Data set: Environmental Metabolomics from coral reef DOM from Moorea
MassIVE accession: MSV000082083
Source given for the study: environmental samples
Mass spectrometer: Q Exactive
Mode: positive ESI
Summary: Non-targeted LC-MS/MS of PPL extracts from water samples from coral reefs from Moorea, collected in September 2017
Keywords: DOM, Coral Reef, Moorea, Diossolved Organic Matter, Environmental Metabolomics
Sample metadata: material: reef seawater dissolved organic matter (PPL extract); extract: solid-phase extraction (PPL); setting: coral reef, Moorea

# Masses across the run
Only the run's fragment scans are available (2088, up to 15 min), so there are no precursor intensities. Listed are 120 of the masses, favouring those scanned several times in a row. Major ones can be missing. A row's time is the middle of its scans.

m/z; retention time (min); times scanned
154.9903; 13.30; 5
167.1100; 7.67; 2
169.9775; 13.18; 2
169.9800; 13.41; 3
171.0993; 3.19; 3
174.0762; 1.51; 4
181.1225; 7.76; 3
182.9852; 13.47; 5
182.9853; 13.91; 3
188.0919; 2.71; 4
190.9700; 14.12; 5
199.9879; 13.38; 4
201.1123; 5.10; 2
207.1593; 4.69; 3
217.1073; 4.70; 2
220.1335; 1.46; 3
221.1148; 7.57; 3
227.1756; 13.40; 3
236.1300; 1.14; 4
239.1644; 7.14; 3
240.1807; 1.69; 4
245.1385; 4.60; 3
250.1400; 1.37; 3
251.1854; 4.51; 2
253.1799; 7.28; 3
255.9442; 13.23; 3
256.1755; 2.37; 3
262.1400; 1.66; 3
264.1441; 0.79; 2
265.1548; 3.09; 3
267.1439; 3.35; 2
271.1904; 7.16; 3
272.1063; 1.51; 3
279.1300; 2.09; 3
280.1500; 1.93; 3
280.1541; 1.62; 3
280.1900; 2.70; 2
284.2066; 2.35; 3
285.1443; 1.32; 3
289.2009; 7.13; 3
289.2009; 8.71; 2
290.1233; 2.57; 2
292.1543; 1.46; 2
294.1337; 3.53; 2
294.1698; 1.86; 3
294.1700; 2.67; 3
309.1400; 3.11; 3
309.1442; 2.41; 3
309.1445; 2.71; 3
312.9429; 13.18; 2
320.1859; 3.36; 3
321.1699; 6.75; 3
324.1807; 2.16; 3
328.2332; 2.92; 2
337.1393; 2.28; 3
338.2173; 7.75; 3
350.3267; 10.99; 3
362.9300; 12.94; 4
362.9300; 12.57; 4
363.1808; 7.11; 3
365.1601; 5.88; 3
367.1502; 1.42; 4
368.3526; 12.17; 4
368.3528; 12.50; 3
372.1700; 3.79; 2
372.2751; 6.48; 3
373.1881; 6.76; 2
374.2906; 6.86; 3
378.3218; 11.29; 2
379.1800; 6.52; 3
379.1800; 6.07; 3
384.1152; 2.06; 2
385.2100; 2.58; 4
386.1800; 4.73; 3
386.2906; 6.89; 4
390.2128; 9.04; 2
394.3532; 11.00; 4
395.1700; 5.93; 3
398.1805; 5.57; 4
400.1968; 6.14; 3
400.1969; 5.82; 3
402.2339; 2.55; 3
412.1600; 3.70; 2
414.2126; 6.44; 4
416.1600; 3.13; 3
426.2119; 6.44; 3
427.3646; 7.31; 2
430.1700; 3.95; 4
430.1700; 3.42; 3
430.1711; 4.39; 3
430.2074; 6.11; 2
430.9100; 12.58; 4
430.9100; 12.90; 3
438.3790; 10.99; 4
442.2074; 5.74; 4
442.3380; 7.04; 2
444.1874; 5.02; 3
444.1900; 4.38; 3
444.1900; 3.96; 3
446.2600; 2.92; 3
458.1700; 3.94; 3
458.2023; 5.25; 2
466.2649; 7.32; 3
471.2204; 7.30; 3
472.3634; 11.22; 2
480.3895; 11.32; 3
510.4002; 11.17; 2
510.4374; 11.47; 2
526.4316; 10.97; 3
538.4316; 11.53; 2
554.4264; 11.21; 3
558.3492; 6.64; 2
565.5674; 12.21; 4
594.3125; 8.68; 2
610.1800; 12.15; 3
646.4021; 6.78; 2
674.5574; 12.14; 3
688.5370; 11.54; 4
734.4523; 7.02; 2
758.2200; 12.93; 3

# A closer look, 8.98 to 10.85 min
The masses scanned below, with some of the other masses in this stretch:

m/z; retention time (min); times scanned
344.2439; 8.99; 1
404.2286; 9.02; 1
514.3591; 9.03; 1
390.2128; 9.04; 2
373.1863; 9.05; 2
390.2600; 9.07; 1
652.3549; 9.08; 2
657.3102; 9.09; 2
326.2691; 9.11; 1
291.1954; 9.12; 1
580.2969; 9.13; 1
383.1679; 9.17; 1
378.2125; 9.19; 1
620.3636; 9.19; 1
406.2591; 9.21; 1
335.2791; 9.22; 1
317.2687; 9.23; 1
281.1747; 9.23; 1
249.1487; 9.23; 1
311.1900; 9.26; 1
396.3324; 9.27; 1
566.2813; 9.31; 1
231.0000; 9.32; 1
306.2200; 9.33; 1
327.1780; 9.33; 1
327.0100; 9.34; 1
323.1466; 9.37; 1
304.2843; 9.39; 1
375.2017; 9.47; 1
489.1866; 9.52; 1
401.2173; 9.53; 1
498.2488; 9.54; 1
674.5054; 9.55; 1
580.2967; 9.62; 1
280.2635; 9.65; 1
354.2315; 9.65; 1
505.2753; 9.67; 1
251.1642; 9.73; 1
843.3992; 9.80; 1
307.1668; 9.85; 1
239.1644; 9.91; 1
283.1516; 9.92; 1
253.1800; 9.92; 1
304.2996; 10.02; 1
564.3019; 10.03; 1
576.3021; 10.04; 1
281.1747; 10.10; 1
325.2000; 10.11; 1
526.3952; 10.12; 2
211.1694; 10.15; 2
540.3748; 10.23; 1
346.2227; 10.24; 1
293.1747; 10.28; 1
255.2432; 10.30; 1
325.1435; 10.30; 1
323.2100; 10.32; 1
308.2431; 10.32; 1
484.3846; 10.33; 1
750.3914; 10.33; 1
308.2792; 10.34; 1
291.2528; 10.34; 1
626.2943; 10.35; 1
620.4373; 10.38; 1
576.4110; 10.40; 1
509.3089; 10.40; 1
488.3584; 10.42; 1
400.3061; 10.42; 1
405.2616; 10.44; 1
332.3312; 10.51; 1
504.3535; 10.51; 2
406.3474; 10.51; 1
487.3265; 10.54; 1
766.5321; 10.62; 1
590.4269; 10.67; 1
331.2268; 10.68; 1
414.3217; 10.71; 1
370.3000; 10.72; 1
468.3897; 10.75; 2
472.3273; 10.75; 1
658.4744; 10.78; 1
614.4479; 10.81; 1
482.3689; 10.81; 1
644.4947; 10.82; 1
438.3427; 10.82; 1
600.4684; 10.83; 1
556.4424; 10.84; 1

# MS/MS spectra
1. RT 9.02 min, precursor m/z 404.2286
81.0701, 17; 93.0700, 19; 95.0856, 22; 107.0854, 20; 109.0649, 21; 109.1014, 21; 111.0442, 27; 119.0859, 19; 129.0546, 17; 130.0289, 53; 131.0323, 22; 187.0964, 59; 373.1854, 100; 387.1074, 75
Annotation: Tentative composition C19H34NO8+.
Peaks:
m/z 81.0701 C6H9+
m/z 93.0700 C7H9+
m/z 95.0856 C7H11+
m/z 107.0854 C8H11+
m/z 109.0649 C7H9O+
m/z 109.1014 C8H13+
m/z 111.0442 C6H7O2+
m/z 119.0859 C9H11+
m/z 129.0546 C6H9O3+
m/z 187.0964 C9H15O4+
m/z 373.1854 C18H29O8+ loss of CH5N

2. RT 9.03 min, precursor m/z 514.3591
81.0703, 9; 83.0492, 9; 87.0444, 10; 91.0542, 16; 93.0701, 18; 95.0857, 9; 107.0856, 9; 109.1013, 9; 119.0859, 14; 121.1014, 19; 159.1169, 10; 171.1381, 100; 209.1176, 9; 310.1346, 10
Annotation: C24H52NO10+; most likely C24H48O10 as [M+NH4]+. No structure assigned. A better scan would help confirm this.
Peaks:
m/z 81.0703 C6H9+
m/z 83.0492 C5H7O+
m/z 87.0444 C4H7O2+
m/z 91.0542 C7H7+
m/z 93.0701 C7H9+
m/z 95.0857 C7H11+
m/z 107.0856 C8H11+
m/z 109.1013 C8H13+
m/z 119.0859 C9H11+
m/z 121.1014 C9H13+
m/z 159.1169 C12H15+
m/z 171.1381 C10H19O2+
m/z 209.1176 C12H17O3+

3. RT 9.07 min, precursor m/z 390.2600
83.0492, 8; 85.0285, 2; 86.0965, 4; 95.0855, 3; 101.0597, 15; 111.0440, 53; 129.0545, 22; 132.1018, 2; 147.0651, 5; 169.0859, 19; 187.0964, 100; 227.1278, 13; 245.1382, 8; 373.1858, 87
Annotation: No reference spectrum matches. No formula scored well. By mass alone: 129.0545 C6H9O3+, 111.0440 C6H7O2+, 101.0597 C5H9O2+, 83.0492 C5H7O+.

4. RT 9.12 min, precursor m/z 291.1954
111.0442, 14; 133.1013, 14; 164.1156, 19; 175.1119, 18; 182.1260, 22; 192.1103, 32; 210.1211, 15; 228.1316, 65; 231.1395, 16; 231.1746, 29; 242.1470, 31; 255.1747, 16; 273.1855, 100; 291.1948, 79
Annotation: C18H27O3+; most likely C18H26O3 as [M+H]+. No structure assigned.
Peaks:
m/z 111.0442 C6H7O2+
m/z 133.1013 C10H13+
m/z 175.1119 C12H15O+
m/z 231.1746 C16H23O+ loss of C2H4O2
m/z 255.1747 C18H23O+ loss of 2 H2O
m/z 273.1855 C18H25O2+ loss of H2O
m/z 291.1948 C18H27O3+ precursor

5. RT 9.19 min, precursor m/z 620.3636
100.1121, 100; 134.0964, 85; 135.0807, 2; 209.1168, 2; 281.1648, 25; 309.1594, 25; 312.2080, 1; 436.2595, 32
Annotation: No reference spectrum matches. No formula scored well. By mass alone: 134.0964 C9H12N+, 100.1121 C6H14N+.

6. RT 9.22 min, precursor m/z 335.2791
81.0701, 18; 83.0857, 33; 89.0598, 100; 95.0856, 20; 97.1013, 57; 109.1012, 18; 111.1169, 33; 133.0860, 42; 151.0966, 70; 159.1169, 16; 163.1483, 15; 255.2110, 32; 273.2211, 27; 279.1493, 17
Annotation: C18H39O5+; most likely C18H38O5 as [M+H]+. No structure assigned.
Peaks:
m/z 81.0701 C6H9+
m/z 83.0857 C6H11+
m/z 95.0856 C7H11+
m/z 97.1013 C7H13+
m/z 109.1012 C8H13+
m/z 111.1169 C8H15+
m/z 151.0966 C6H15O4+
m/z 159.1169 C12H15+
m/z 163.1483 C12H19+
Structure candidates for C18H38O5 [M+H]+, most likely first:
0.10 12-[2-[2-(2-hydroxyethoxy)ethoxy]ethoxy]dodecan-1-ol, OCCCCCCCCCCCCOCCOCCOCCO
0.08 1-[2-[2-(2-hydroxyethoxy)ethoxy]ethoxy]dodecan-2-ol, CCCCCCCCCCC(O)COCCOCCOCCO
0.82 something else

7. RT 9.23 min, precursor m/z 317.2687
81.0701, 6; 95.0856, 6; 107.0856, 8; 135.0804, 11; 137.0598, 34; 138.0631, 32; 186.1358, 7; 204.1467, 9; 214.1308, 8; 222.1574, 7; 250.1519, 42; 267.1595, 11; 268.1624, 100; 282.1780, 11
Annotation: Ion formula C18H37O4+; adduct and structure open. Another ion of the same compound would help confirm this. Much of the strong signal is not assigned to this ion.

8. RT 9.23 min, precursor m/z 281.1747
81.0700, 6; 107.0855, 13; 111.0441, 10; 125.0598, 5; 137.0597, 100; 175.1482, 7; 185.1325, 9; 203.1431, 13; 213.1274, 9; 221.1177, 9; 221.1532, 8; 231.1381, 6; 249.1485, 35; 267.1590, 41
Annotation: C16H25O4+; most likely C16H24O4 as [M+H]+. No structure assigned.
Peaks:
m/z 81.0700 C6H9+
m/z 107.0855 C8H11+
m/z 111.0441 C6H7O2+
m/z 125.0598 C7H9O2+
m/z 137.0597 C8H9O2+
m/z 175.1482 C13H19+
m/z 185.1325 C14H17+
m/z 203.1431 C14H19O+ loss of C2H6O3
m/z 213.1274 C15H17O+
m/z 221.1177 C13H17O3+ loss of C3H8O
m/z 221.1532 C14H21O2+ loss of C2H4O2
m/z 231.1381 C15H19O2+
m/z 249.1485 C15H21O3+ loss of CH4O
m/z 267.1590 C15H23O4+ loss of CH2

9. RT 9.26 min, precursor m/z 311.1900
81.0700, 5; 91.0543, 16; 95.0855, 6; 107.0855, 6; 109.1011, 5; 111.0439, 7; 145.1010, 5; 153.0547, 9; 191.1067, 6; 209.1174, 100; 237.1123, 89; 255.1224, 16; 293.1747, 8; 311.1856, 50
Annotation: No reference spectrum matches. No formula scored well. By mass alone: 111.0439 C6H7O2+, 107.0855 C8H11+, 95.0855 C7H11+, 91.0543 C7H7+, 81.0700 C6H9+.

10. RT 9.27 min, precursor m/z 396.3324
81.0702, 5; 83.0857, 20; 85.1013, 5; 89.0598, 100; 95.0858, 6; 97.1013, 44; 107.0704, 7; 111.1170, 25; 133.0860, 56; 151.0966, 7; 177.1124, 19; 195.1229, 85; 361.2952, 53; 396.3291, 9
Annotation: C20H46NO6+; most likely C20H42O6 as [M+NH4]+. No structure assigned.
Peaks:
m/z 81.0702 C6H9+
m/z 83.0857 C6H11+
m/z 85.1013 C6H13+
m/z 89.0598 C4H9O2+
m/z 95.0858 C7H11+
m/z 97.1013 C7H13+
m/z 107.0704 C4H11O3+
m/z 111.1170 C8H15+
m/z 133.0860 C6H13O3+
m/z 151.0966 C6H15O4+
m/z 177.1124 C8H17O4+
m/z 195.1229 C8H19O5+
m/z 361.2952 C20H41O5+ loss of H2O + NH3
m/z 396.3291 C20H46NO6+ precursor
Structure candidates for C20H42O6 [M+NH4]+, most likely first:
0.23 CCCCCCCCCCC(O)COCCOCCOCCOCCO
0.06 OCCCCCCCCCCCCOCCOCCOCCOCCO
0.71 something else

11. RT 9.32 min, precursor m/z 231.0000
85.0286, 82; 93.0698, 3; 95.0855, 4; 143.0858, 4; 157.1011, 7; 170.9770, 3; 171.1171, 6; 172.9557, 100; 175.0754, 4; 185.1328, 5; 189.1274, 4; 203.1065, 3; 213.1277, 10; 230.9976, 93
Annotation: C10H9Cl2O2+; most likely C10H8Cl2O2 as [M+H]+. No structure assigned.
Peaks:
m/z 85.0286 C4H5O2+
m/z 172.9557 C7H3Cl2O+ loss of C3H6O
m/z 230.9976 C10H9Cl2O2+ precursor
Structure candidates for C10H8Cl2O2 [M+H]+, most likely first:
0.06 1-(2,4-dichlorophenyl)butane-1,3-dione, CC(=O)CC(=O)c1ccc(Cl)cc1Cl
0.05 1-(2,6-dichlorophenyl)butane-1,3-dione, CC(=O)CC(=O)c1c(Cl)cccc1Cl
0.89 something else

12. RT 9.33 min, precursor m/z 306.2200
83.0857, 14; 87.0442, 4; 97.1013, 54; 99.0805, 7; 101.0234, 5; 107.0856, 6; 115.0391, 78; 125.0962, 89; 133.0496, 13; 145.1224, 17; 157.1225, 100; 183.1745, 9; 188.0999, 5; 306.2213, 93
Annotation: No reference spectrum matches. No formula scored well. By mass alone: 157.1225 C9H17O2+, 145.1224 C8H17O2+, 107.0856 C8H11+, 99.0805 C6H11O+, 97.1013 C7H13+, 83.0857 C6H11+.

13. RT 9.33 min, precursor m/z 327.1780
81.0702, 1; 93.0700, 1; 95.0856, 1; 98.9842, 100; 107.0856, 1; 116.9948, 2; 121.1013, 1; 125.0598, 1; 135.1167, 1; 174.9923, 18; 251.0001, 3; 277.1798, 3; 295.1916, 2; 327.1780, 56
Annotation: Tentatively 6-oxo-6-[2-(2-pentoxyethoxy)ethoxy]hexanoic acid, CCCCCOCCOCCOC(=O)CCCCC(=O)O or a related isomer (C15H28O6, [M+Na]+). Another ion of the same compound would help confirm this.

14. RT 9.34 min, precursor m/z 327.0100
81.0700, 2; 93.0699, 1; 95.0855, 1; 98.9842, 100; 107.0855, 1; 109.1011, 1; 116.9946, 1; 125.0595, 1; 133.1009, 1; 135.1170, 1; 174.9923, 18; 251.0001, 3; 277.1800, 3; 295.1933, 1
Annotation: Tentative composition C9H19Cl3O4P+.
Structure candidates for C9H18Cl3O4P [M+H]+, most likely first:
0.38 Tris(2-chloropropyl) phosphate, CC(Cl)COP(=O)(OCC(C)Cl)OCC(C)Cl
0.17 Tris(1-chloro-2-propyl)phosphate, CC(CCl)OP(=O)(OC(C)CCl)OC(C)CCl
0.06 bis(1-chloropropan-2-yl) 2-chloropropyl phosphate, CC(Cl)COP(=O)(OC(C)CCl)OC(C)CCl
0.04 1-chloropropan-2-yl bis(2-chloropropyl) phosphate, CC(Cl)COP(=O)(OCC(C)Cl)OC(C)CCl
0.04 Tris(3-chloropropyl) phosphate, O=P(OCCCCl)(OCCCCl)OCCCCl
0.31 something else

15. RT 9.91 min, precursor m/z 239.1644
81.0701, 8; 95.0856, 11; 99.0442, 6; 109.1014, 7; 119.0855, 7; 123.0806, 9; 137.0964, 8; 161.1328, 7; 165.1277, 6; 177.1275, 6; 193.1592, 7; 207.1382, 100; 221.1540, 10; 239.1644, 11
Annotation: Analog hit: Methyl jasmonate | CCC=CCC1C(=O)CCC1CC(=O)OC | [M+H]+ | delta +14.0157 | +CH2. (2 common, 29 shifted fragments) Likely C14H22O3, observed as [M+H]+. Treat the relationship as a lead only.
Peaks:
m/z 81.0701 C6H9+
m/z 95.0856 C7H11+
m/z 109.1014 C8H13+
m/z 119.0855 C9H11+
m/z 123.0806 C8H11O+
m/z 137.0964 C9H13O+
m/z 161.1328 C12H17+ loss of C2H6O3
m/z 165.1277 C11H17O+ loss of C3H6O2
m/z 207.1382 C13H19O2+ loss of CH4O
m/z 221.1540 C14H21O2+ loss of H2O
m/z 239.1644 C14H23O3+ precursor

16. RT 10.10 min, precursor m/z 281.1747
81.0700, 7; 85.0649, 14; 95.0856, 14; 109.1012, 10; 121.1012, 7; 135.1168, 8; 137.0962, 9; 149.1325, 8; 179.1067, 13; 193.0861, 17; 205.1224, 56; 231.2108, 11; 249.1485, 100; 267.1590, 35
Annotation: C16H25O4+; most likely C16H24O4 as [M+H]+. No structure assigned.
Peaks:
m/z 81.0700 C6H9+
m/z 85.0649 C5H9O+
m/z 95.0856 C7H11+
m/z 109.1012 C8H13+
m/z 121.1012 C9H13+
m/z 135.1168 C10H15+
m/z 137.0962 C9H13O+
m/z 149.1325 C11H17+
m/z 179.1067 C11H15O2+
m/z 193.0861 C11H13O3+ loss of C5H12O
m/z 205.1224 C13H17O2+ loss of C3H8O2
m/z 249.1485 C15H21O3+ loss of CH4O
m/z 267.1590 C15H23O4+ loss of CH2

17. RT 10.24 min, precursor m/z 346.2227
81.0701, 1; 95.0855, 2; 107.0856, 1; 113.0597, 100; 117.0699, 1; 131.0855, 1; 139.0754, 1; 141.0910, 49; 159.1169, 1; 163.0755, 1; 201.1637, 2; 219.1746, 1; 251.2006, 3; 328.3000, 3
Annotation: Tentative composition C17H32NO6+.
Peaks:
m/z 113.0597 C6H9O2+
m/z 141.0910 C8H13O2+

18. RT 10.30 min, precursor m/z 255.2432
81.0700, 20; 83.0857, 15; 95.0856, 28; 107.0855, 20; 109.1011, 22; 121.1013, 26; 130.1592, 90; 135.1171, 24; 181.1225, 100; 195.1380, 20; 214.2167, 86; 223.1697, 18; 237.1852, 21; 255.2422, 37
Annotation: Tentative composition C15H31N2O+. This spectrum alone may not be enough to confirm it.
Peaks:
m/z 81.0700 C6H9+
m/z 83.0857 C6H11+
m/z 95.0856 C7H11+
m/z 107.0855 C8H11+
m/z 109.1011 C8H13+
m/z 121.1013 C9H13+
m/z 130.1592 C8H20N+
m/z 135.1171 C10H15+
m/z 214.2167 C13H28NO+ loss of C2H3N
m/z 255.2422 C15H31N2O+ precursor

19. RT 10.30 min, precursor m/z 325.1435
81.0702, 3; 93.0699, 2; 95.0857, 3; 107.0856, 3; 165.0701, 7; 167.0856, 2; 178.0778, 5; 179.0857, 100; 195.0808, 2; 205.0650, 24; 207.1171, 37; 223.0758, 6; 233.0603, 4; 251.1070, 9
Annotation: C20H21O4+; most likely C20H20O4 as [M+H]+. No structure assigned.
Peaks:
m/z 165.0701 C13H9+
m/z 179.0857 C14H11+
m/z 205.0650 C15H9O+
m/z 207.1171 C16H15+
m/z 223.0758 C15H11O2+
m/z 251.1070 C17H15O2+ loss of C3H6O2

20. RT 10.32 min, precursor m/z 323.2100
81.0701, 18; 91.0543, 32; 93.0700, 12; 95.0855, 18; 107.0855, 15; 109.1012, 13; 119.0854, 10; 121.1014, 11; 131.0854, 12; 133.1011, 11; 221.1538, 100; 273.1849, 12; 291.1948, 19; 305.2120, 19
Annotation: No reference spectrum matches. No formula scored well. By mass alone: 133.1011 C10H13+, 131.0854 C10H11+, 121.1014 C9H13+, 119.0854 C9H11+, 109.1012 C8H13+, 107.0855 C8H11+, 95.0855 C7H11+, 93.0700 C7H9+, 91.0543 C7H7+, 81.0701 C6H9+.

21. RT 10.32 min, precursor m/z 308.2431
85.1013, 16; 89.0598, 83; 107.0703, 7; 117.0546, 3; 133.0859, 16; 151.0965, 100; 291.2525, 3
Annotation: Ion formula C15H34NO5+; adduct and structure open.
Peaks:
m/z 85.1013 C6H13+
m/z 89.0598 C4H9O2+
m/z 107.0703 C4H11O3+
m/z 133.0859 C6H13O3+
m/z 151.0965 C6H15O4+

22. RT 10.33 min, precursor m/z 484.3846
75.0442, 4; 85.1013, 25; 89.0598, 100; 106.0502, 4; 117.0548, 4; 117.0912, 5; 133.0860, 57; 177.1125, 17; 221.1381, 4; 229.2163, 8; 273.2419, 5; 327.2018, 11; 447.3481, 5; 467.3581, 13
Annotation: C24H54NO8+; most likely C24H50O8 as [M+NH4]+. No structure assigned.
Peaks:
m/z 85.1013 C6H13+
m/z 89.0598 C4H9O2+
m/z 117.0548 C5H9O3+
m/z 117.0912 C6H13O2+
m/z 133.0860 C6H13O3+
m/z 177.1125 C8H17O4+
m/z 221.1381 C10H21O5+
m/z 229.2163 C14H29O2+
m/z 327.2018 C14H31O8+
m/z 467.3581 C24H51O8+ loss of NH3
Structure candidates for C24H50O8 [M+NH4]+, most likely first:
0.50 CCCCCCCCCCOCCOCCOCCOCCOCCOCCOCCO
0.50 something else

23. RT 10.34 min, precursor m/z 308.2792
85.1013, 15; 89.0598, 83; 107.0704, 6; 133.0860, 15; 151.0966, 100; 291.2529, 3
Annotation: Tentatively 2-[2-(2-decoxyethoxy)ethoxy]ethanol, CCCCCCCCCCOCCOCCOCCO or a related isomer (C16H34O4, [M+NH4]+).
Peaks:
m/z 85.1013 C6H13+
m/z 107.0704 C4H11O3+
m/z 151.0966 C6H15O4+

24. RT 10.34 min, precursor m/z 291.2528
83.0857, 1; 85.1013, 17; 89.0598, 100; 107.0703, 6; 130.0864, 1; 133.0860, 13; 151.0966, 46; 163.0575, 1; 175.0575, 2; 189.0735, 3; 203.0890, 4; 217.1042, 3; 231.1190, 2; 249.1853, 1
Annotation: Comes out with scan 23, and together they fit one molecule, C16H34O4, as [M+NH4]+ there and [M+H]+ here. That would make the ion C16H35O4+.
Peaks:
m/z 85.1013 C6H13+
m/z 107.0703 C4H11O3+
m/z 151.0966 C6H15O4+

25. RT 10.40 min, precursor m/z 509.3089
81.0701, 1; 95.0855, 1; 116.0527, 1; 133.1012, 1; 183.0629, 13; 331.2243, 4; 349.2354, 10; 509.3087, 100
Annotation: C26H46NaO8+; most likely C26H46O8 as [M+Na]+. No structure assigned.
Peaks:
m/z 81.0701 C6H9+
m/z 95.0855 C7H11+
m/z 133.1012 C10H13+
m/z 183.0629 C7H12NaO4+
m/z 331.2243 C19H32NaO3+
m/z 349.2354 C19H34NaO4+
m/z 509.3087 C26H46NaO8+ precursor

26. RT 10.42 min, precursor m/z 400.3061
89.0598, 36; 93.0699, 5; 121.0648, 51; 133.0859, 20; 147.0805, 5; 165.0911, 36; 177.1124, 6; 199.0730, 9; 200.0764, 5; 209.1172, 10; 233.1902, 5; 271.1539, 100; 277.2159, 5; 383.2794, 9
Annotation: Tentatively Triton X-45(n=4), CC(C)(C)CC(C)(C)c1ccc(OCCOCCOCCOCCO)cc1 or a related isomer (C22H38O5, [M+NH4]+).
Peaks:
m/z 93.0699 C7H9+
m/z 121.0648 C8H9O+
m/z 147.0805 C10H11O+
m/z 165.0911 C10H13O2+
m/z 209.1172 C12H17O3+
m/z 271.1539 C14H23O5+
m/z 383.2794 C22H39O5+ loss of NH3
Structure candidates for C22H38O5 [M+NH4]+, most likely first:
0.35 Triton X-45(n=4), CC(C)(C)CC(C)(C)c1ccc(OCCOCCOCCOCCO)cc1
0.65 something else

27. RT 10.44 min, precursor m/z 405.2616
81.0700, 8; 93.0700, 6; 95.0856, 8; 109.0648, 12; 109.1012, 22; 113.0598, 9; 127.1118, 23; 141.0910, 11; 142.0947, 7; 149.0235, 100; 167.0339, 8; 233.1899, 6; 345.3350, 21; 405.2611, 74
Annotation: Appears at about the same time as scan 26, and the two masses fit one molecule, C22H38O5, as [M+NH4]+ there and [M+Na]+ here. Going by this scan only: C24H37O5+; most likely C24H36O5 as [M+H]+. No structure assigned.
Peaks:
m/z 81.0700 C6H9+
m/z 93.0700 C7H9+
m/z 95.0856 C7H11+
m/z 109.0648 C7H9O+
m/z 109.1012 C8H13+
m/z 113.0598 C6H9O2+
m/z 127.1118 C8H15O+
m/z 141.0910 C8H13O2+
m/z 149.0235 C8H5O3+
m/z 167.0339 C8H7O4+
m/z 233.1899 C16H25O+
m/z 405.2611 C24H37O5+ precursor
Structure candidates for C24H36O5 [M+H]+, most likely first:
0.07 2-O-octanoyl 1-O-octyl benzene-1,2-dicarboxylate, CCCCCCCCOC(=O)c1ccccc1C(=O)OC(=O)CCCCCCC
0.05 CCCCC(CC)COC(=O)c1ccccc1C(=O)OCC(CC)CCC(C)=O (in silico)
0.03 CCCCCCCCOC(=O)c1ccccc1C(=O)OCCCCCCCC=O (in silico)
0.85 something else

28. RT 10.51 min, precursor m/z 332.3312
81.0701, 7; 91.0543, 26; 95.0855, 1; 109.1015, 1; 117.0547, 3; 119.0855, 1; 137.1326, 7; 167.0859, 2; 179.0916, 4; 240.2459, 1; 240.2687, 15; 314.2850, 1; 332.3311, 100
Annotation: Ion formula C23H42N+; adduct and structure open.
Peaks:
m/z 81.0701 C6H9+
m/z 91.0543 C7H7+
m/z 95.0855 C7H11+
m/z 119.0855 C9H11+
m/z 137.1326 C10H17+
m/z 240.2687 C16H34N+ loss of C7H8
m/z 332.3311 C23H42N+ precursor

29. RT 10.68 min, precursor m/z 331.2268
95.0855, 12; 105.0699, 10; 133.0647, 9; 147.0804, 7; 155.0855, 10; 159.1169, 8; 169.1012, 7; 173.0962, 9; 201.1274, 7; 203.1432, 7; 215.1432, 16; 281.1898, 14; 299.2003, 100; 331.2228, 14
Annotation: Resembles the [M+H-H2O]+ spectrum of prostaglandin J2 (CCCCCC(O)C=CC1=C(C=CCCCCC(=O)O)CCC1=O, m/z 317.2111); the precursor differs by +CH2. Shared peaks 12, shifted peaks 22. Ion formula C21H31O3+. The link is tentative.
Peaks:
m/z 95.0855 C7H11+
m/z 105.0699 C8H9+
m/z 133.0647 C9H9O+
m/z 147.0804 C10H11O+
m/z 155.0855 C12H11+
m/z 159.1169 C12H15+
m/z 169.1012 C13H13+
m/z 173.0962 C12H13O+
m/z 201.1274 C14H17O+
m/z 203.1432 C14H19O+
m/z 215.1432 C15H19O+
m/z 281.1898 C20H25O+
m/z 299.2003 C20H27O2+ loss of CH4O

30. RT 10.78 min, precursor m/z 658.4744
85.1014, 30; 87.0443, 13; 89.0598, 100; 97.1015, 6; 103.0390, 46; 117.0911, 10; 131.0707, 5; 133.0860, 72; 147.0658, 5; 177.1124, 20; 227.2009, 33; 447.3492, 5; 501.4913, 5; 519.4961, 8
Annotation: Level 3: related to the [M+NH4]+ ion of Polidocanol, CCCCCCCCCCCCOCCOCCOCCOCCOCCOCCOCCOCCOCCO, with +C2H2O2 (+58.0055 Da). (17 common, 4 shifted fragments) Formula C32H64O12, [M+NH4]+. The scaffold is a hypothesis.
Peaks:
m/z 85.1014 C6H13+
m/z 87.0443 C4H7O2+
m/z 89.0598 C4H9O2+
m/z 97.1015 C7H13+
m/z 103.0390 C4H7O3+
m/z 117.0911 C6H13O2+
m/z 131.0707 C6H11O3+
m/z 133.0860 C6H13O3+
m/z 147.0658 C6H11O4+
m/z 177.1124 C8H17O4+
m/z 227.2009 C14H27O2+

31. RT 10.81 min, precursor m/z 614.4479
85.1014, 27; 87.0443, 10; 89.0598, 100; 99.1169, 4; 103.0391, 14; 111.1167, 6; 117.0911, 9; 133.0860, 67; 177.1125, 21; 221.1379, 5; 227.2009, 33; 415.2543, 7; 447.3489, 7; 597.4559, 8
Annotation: Level 3: related to the [M+NH4]+ ion of Polidocanol, CCCCCCCCCCCCOCCOCCOCCOCCOCCOCCOCCOCCOCCO, with +O -H2 (+13.9793 Da). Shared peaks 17, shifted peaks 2. Ion C30H64NO11+, neutral C30H60O11. The link is tentative.
Peaks:
m/z 85.1014 C6H13+
m/z 87.0443 C4H7O2+
m/z 89.0598 C4H9O2+
m/z 99.1169 C7H15+
m/z 103.0391 C4H7O3+
m/z 111.1167 C8H15+
m/z 117.0911 C6H13O2+
m/z 133.0860 C6H13O3+
m/z 177.1125 C8H17O4+
m/z 221.1379 C10H21O5+
m/z 227.2009 C14H27O2+
m/z 415.2543 C18H39O10+

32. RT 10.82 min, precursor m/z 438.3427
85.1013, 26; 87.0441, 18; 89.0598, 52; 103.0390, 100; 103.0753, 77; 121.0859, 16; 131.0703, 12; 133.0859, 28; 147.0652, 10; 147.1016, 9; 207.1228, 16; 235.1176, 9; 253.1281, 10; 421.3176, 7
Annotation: C22H48NO7+; most likely C22H44O7 as [M+NH4]+. No structure assigned.
Peaks:
m/z 85.1013 C6H13+
m/z 87.0441 C4H7O2+
m/z 89.0598 C4H9O2+
m/z 103.0390 C4H7O3+
m/z 103.0753 C5H11O2+
m/z 121.0859 C5H13O3+
m/z 131.0703 C6H11O3+
m/z 133.0859 C6H13O3+
m/z 147.0652 C6H11O4+
m/z 147.1016 C7H15O3+
m/z 207.1228 C9H19O5+
m/z 235.1176 C10H19O6+
m/z 253.1281 C10H21O7+
m/z 421.3176 C22H45O7+ loss of NH3
Structure candidates for C22H44O7 [M+NH4]+, most likely first:
0.49 3,6,9,12,15-Pentaoxaheptacosanoicacid, CCCCCCCCCCCCOCCOCCOCCOCCOCC(=O)O
0.51 something else

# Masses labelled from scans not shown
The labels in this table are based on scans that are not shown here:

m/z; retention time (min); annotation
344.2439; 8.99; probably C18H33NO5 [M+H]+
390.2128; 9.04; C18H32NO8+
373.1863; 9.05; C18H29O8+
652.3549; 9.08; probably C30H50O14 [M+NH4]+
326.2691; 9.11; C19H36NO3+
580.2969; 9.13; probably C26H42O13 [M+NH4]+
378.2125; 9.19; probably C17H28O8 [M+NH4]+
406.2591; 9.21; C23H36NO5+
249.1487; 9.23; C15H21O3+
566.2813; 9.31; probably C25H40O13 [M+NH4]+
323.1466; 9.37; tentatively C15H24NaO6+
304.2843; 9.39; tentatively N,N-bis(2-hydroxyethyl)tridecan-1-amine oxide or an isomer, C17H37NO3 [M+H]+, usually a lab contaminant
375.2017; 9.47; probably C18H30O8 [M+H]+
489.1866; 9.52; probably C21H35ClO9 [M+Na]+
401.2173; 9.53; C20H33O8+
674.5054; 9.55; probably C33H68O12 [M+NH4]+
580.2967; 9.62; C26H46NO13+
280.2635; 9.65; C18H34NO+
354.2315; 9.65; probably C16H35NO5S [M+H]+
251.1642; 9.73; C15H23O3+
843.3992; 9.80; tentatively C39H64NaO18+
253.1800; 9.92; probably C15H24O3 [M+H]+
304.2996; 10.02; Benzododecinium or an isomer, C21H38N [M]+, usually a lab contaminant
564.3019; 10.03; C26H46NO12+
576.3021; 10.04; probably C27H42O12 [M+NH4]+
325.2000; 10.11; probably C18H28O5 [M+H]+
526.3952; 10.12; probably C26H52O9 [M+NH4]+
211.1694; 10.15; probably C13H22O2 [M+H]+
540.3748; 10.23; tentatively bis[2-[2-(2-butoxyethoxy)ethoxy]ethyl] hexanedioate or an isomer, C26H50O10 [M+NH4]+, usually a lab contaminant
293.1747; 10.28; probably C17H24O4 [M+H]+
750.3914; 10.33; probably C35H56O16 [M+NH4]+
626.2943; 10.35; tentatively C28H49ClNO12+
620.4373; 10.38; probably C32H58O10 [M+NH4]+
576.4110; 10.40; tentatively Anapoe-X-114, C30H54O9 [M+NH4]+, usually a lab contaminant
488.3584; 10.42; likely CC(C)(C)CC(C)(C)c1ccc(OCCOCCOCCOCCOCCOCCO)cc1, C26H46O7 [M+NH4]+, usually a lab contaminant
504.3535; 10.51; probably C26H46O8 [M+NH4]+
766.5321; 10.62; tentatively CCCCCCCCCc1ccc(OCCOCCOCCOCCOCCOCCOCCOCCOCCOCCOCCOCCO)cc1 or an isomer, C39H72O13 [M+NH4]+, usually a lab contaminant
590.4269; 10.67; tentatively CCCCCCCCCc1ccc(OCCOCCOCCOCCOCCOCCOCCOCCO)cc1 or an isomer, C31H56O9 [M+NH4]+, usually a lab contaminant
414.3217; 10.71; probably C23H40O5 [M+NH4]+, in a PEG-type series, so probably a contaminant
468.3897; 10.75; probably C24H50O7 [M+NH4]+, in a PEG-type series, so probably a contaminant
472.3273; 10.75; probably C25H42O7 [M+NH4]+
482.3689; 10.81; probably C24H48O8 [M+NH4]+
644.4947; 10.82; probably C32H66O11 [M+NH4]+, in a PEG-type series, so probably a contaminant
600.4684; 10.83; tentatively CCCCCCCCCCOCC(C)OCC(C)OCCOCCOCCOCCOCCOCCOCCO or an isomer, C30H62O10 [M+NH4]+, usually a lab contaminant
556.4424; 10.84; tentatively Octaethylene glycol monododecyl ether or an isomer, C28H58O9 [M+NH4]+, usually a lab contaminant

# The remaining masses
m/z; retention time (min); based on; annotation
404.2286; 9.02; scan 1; tentatively C19H34NO8+
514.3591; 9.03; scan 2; probably C24H48O10 [M+NH4]+
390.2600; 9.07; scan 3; unknown
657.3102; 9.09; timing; probably [M+Na]+ of the molecule that gives 652.3549 (C30H50O14)
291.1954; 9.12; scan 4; probably C18H26O3 [M+H]+
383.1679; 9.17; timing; probably [M+Na]+ of the molecule that gives 378.2125 (C17H28O8)
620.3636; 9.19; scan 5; unknown
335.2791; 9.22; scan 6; probably C18H38O5 [M+H]+
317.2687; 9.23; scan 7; probably C18H37O4+ (the spectrum may be mixed)
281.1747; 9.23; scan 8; probably C16H24O4 [M+H]+
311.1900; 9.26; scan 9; unknown
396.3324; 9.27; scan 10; probably C20H42O6 [M+NH4]+
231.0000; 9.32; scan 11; probably C10H8Cl2O2 [M+H]+
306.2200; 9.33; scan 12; unknown
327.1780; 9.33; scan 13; tentatively 6-oxo-6-[2-(2-pentoxyethoxy)ethoxy]hexanoic acid or an isomer, C15H28O6 [M+Na]+, usually a lab contaminant
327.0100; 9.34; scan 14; tentatively C9H19Cl3O4P+
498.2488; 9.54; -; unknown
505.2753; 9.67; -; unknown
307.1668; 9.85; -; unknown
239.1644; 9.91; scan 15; probably C14H22O3 [M+H]+
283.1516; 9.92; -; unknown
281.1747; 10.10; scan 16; probably C16H24O4 [M+H]+
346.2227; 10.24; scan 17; tentatively C17H32NO6+
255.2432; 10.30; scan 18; tentatively C15H31N2O+
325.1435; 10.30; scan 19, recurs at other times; probably C20H20O4 [M+H]+ (perhaps background, or a peak's tail)
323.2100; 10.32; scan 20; unknown
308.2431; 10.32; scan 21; C15H34NO5+
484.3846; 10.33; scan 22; probably C24H50O8 [M+NH4]+
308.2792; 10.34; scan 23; tentatively 2-[2-(2-decoxyethoxy)ethoxy]ethanol or an isomer, C16H34O4 [M+NH4]+, usually a lab contaminant
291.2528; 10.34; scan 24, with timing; probably [M+H]+ of the molecule that gives 308.2792 (tentatively 2-[2-(2-decoxyethoxy)ethoxy]ethanol or an isomer), usually a lab contaminant
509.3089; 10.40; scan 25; probably C26H46O8 [M+Na]+
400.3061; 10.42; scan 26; tentatively Triton X-45(n=4) or an isomer, C22H38O5 [M+NH4]+, usually a lab contaminant
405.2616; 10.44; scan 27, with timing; probably C24H36O5 [M+H]+, though it may just be [M+Na]+ of the molecule that gives 400.3061 (tentatively Triton X-45(n=4) or an isomer), usually a lab contaminant
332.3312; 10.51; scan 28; C23H42N+
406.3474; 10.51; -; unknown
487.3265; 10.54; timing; probably [M+H]+ of the molecule that gives 504.3535 (C26H46O8)
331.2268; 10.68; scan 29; C21H31O3+
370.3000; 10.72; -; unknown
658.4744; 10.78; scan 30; probably C32H64O12 [M+NH4]+
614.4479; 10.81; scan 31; probably C30H60O11 [M+NH4]+
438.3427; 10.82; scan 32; probably C22H44O7 [M+NH4]+

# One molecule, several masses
- At 9.08 min, 2 masses probably come from one molecule, C30H50O14: 652.3549 [M+NH4]+ and 657.3102 [M+Na]+.
- At 9.19 min, 2 masses probably come from one molecule, C17H28O8: 378.2125 [M+NH4]+ and 383.1679 [M+Na]+.
- At 10.34 min, 2 masses probably come from one molecule, tentatively 2-[2-(2-decoxyethoxy)ethoxy]ethanol or an isomer (C16H34O4), usually a lab contaminant: 308.2792 [M+NH4]+ and 291.2528 [M+H]+.
- At 10.51 min, 2 masses probably come from one molecule, C26H46O8: 504.3535 [M+NH4]+ and 487.3265 [M+H]+.